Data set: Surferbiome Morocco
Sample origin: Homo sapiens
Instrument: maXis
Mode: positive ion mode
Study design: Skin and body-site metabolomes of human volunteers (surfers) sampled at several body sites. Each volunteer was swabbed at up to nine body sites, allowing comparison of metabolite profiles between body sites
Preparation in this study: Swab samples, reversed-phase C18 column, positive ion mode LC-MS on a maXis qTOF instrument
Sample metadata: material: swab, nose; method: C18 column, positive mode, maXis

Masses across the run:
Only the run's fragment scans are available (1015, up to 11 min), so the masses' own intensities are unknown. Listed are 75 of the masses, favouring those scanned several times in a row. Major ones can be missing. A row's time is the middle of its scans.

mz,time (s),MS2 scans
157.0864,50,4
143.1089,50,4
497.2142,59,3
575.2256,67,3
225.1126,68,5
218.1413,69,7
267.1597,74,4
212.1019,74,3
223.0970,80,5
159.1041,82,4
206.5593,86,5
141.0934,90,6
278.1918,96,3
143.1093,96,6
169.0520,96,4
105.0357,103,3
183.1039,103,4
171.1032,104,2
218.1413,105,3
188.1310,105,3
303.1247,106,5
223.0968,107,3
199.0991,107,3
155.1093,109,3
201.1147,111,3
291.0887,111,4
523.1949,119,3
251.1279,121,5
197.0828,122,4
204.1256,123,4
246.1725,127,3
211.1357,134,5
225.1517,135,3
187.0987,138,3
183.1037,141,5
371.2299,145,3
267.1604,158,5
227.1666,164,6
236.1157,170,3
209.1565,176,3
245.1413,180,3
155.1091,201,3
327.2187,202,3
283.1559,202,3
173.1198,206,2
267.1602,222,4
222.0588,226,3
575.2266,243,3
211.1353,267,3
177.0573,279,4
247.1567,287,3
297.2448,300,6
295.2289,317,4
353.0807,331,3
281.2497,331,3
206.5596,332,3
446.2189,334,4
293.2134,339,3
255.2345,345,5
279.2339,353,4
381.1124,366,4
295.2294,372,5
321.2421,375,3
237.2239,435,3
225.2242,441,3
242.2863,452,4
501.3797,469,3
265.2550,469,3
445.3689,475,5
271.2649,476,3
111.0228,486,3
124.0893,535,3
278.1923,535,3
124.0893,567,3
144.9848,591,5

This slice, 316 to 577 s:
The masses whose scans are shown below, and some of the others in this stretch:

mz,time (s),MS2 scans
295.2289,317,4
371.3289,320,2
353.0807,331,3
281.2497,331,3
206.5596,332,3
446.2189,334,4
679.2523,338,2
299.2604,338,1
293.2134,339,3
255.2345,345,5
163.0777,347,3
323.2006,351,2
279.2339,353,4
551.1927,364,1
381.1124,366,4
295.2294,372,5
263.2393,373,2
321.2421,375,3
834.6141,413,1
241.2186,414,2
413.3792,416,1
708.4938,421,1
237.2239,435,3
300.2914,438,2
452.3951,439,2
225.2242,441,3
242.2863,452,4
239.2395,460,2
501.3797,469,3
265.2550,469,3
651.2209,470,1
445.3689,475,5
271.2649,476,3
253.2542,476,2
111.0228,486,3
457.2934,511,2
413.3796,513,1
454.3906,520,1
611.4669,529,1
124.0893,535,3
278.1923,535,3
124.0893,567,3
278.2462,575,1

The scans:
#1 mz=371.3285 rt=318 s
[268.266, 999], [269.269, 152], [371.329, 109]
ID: Ion formula C21H43N2O3+; adduct and structure open.
Peak assignments: 268.266 = C17H34NO+ | 371.329 = C21H43N2O3+ precursor

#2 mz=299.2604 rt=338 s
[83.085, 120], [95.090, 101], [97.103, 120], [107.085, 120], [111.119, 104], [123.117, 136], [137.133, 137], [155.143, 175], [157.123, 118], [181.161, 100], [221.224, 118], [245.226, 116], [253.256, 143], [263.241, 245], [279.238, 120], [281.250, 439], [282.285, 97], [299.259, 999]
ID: Ion formula C18H35O3+; adduct and structure open.
Peak assignments: 83.085 = C6H11+ | 97.103 = C7H13+ | 107.085 = C8H11+ | 111.119 = C8H15+ | 123.117 = C9H15+ | 137.133 = C10H17+ | 155.143 = C10H19O+ | 157.123 = C9H17O2+ | 181.161 = C12H21O+ | 253.256 = C17H33O+ | 263.241 = C18H31O+ | 281.250 = C18H33O2+ | 299.259 = C18H35O3+ precursor

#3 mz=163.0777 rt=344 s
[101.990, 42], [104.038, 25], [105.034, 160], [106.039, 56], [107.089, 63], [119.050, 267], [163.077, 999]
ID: Ion formula C10H11O2+; adduct and structure open. May be an in-source fragment.
Peak assignments: 105.034 = C7H5O+ | 119.050 = C8H7O+ | 163.077 = C10H11O2+ precursor

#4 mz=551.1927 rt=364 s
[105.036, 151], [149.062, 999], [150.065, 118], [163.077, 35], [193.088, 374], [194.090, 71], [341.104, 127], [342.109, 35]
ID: C30H31O10+; most likely C30H30O10 as [M+H]+. No structure assigned. Likely class: Benzene and substituted derivatives.
Peak assignments: 105.036 = C7H5O+ | 149.062 = C9H9O2+ | 193.088 = C11H13O3+ | 341.104 = C19H17O6+
Possible structures for C30H30O10 [M+H]+ (probability): O=C(OCCOCCOC(=O)c1ccccc1C(=O)OCCOCCOC(=O)c1ccccc1)c1ccccc1 (in silico) 0.22 | not listed 0.78

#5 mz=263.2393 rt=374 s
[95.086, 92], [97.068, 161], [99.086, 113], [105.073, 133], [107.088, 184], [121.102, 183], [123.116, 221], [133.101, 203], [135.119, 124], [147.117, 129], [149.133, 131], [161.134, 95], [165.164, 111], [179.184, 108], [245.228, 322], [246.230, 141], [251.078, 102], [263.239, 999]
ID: Ion formula C18H31O+; adduct and structure open.
Peak assignments: 95.086 = C7H11+ | 105.073 = C8H9+ | 107.088 = C8H11+ | 121.102 = C9H13+ | 123.116 = C9H15+ | 133.101 = C10H13+ | 135.119 = C10H15+ | 147.117 = C11H15+ | 149.133 = C11H17+ | 161.134 = C12H17+ | 165.164 = C12H21+ | 245.228 = C18H29+ | 263.239 = C18H31O+ precursor

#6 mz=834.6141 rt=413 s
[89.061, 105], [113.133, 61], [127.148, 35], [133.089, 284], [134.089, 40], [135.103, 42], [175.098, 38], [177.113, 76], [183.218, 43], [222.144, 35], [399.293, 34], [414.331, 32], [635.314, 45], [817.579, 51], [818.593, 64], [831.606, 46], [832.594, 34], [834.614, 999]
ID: Low-mass fragments fit 127.148 C9H19+, 113.133 C8H17+, 89.061 C4H9O2+. Commonly read as 89.061 (polyethylene glycol unit), though other structures fit.

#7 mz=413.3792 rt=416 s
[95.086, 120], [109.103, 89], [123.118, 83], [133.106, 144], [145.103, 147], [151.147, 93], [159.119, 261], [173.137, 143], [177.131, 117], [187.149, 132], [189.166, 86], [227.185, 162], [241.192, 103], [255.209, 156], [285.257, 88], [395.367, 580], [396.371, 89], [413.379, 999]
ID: Ion formula C29H49O+; adduct and structure open. Likely class: Steroids and steroid derivatives.
Peak assignments: 95.086 = C7H11+ | 109.103 = C8H13+ | 123.118 = C9H15+ | 145.103 = C11H13+ | 159.119 = C12H15+ | 177.131 = C12H17O+ | 187.149 = C14H19+ | 189.166 = C14H21+ | 395.367 = C29H47+ | 413.379 = C29H49O+ precursor

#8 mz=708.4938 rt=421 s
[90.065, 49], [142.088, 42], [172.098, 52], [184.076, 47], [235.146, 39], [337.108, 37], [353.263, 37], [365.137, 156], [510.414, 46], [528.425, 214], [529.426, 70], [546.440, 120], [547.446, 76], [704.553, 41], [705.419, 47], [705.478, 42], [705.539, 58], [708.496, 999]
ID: Neutral losses: C6H10O5 to 546.440, C6H12O6 to 528.425.

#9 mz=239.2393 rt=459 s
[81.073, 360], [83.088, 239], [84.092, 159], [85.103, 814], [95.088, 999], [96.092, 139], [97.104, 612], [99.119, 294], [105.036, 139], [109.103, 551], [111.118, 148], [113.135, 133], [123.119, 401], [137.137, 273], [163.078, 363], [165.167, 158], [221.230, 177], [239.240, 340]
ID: Ion formula C16H31O+; adduct and structure open. Likely class: Fatty Acyls.
Peak assignments: 85.103 = C6H13+ | 95.088 = C7H11+ | 99.119 = C7H15+ | 109.103 = C8H13+ | 111.118 = C8H15+ | 113.135 = C8H17+ | 123.119 = C9H15+ | 221.230 = C16H29+ | 239.240 = C16H31O+ precursor

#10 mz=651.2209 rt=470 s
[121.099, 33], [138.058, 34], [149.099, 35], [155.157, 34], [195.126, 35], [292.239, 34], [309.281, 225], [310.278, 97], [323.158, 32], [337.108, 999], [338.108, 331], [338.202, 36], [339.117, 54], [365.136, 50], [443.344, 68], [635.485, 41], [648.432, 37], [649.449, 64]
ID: Ion formula C36H36NaO10+; adduct and structure open.

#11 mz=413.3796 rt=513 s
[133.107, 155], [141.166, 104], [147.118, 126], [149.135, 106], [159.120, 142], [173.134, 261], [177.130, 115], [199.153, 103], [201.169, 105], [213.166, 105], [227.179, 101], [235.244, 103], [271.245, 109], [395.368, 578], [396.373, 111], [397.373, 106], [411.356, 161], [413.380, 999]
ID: Ion formula C29H49O+; adduct and structure open.
Peak assignments: 141.166 = C10H21+ | 147.118 = C11H15+ | 149.135 = C11H17+ | 159.120 = C12H15+ | 173.134 = C13H17+ | 177.130 = C12H17O+ | 213.166 = C16H21+ | 235.244 = C17H31+ | 271.245 = C20H31+ | 395.368 = C29H47+ | 413.380 = C29H49O+ precursor
Possible structures (probability): Ikshusterol, CCC(CCC(C)C1CCC2C3C(O)C=C4CC(O)CCC4(C)C3CCC12C)C(C)C as [M+H-H2O]+ 0.07 | CC(C)CCCC(C)C1CCC2C3=CC=C4CCC(O)CCC4(C)C(CCC21C)C3 as [M+H]+ 0.04 | not listed 0.89

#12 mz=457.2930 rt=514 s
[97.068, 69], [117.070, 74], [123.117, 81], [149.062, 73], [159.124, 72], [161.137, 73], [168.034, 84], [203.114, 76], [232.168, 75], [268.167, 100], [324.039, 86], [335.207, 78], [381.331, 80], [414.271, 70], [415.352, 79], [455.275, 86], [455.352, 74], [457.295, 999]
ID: Best ion formula, uncertain: C26H42NaO5+. This ion alone may not settle the call.

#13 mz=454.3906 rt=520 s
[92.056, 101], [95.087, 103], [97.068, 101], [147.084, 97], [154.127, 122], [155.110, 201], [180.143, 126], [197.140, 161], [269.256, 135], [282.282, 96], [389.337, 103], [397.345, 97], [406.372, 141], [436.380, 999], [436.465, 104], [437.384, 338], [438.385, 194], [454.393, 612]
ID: Best ion formula, uncertain: C27H52NO4+.

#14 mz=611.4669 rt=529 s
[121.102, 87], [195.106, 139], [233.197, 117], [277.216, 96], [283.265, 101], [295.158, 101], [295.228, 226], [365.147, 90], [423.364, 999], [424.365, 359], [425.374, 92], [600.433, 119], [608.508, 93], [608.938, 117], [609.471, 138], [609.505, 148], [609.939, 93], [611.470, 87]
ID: Best ion formula, uncertain: C39H63O5+. The call may need more than this one scan.
Peak assignments: 121.102 = C9H13+ | 277.216 = C18H29O2+ | 283.265 = C18H35O2+ | 295.158 = C16H23O5+ | 295.228 = C18H31O3+ | 423.364 = C30H47O+ | 611.470 = C39H63O5+ precursor

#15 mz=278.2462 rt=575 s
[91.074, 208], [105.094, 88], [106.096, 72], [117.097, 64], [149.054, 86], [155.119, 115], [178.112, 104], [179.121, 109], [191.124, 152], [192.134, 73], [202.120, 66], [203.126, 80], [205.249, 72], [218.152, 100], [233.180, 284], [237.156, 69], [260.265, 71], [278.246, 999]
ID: Not annotated.

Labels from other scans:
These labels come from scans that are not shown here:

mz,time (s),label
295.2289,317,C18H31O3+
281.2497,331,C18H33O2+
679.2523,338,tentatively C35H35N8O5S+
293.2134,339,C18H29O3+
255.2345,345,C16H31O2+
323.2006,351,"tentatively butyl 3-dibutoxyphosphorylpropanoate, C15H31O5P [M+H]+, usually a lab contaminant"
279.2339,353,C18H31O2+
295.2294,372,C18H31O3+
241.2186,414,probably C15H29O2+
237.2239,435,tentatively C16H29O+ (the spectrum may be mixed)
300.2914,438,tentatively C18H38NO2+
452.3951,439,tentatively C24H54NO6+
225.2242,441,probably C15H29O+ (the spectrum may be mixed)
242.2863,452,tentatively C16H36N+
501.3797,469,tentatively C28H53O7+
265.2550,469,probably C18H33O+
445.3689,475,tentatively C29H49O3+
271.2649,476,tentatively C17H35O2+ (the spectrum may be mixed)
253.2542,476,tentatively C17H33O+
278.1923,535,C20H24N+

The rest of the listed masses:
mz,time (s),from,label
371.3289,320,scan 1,C21H43N2O3+
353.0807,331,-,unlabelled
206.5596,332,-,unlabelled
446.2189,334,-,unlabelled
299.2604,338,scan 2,C18H35O3+
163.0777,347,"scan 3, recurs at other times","C10H11O2+ (perhaps background, or a peak's tail)"
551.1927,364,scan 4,probably C30H30O10 [M+H]+
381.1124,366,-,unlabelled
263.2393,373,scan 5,C18H31O+
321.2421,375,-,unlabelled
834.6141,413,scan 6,unlabelled
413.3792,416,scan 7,C29H49O+
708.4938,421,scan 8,unlabelled
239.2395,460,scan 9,C16H31O+
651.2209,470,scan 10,C36H36NaO10+
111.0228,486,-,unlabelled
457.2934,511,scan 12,tentatively C26H42NaO5+
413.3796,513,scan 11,C29H49O+
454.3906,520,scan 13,tentatively C27H52NO4+
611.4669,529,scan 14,tentatively C39H63O5+
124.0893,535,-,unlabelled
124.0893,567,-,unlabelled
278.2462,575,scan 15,unlabelled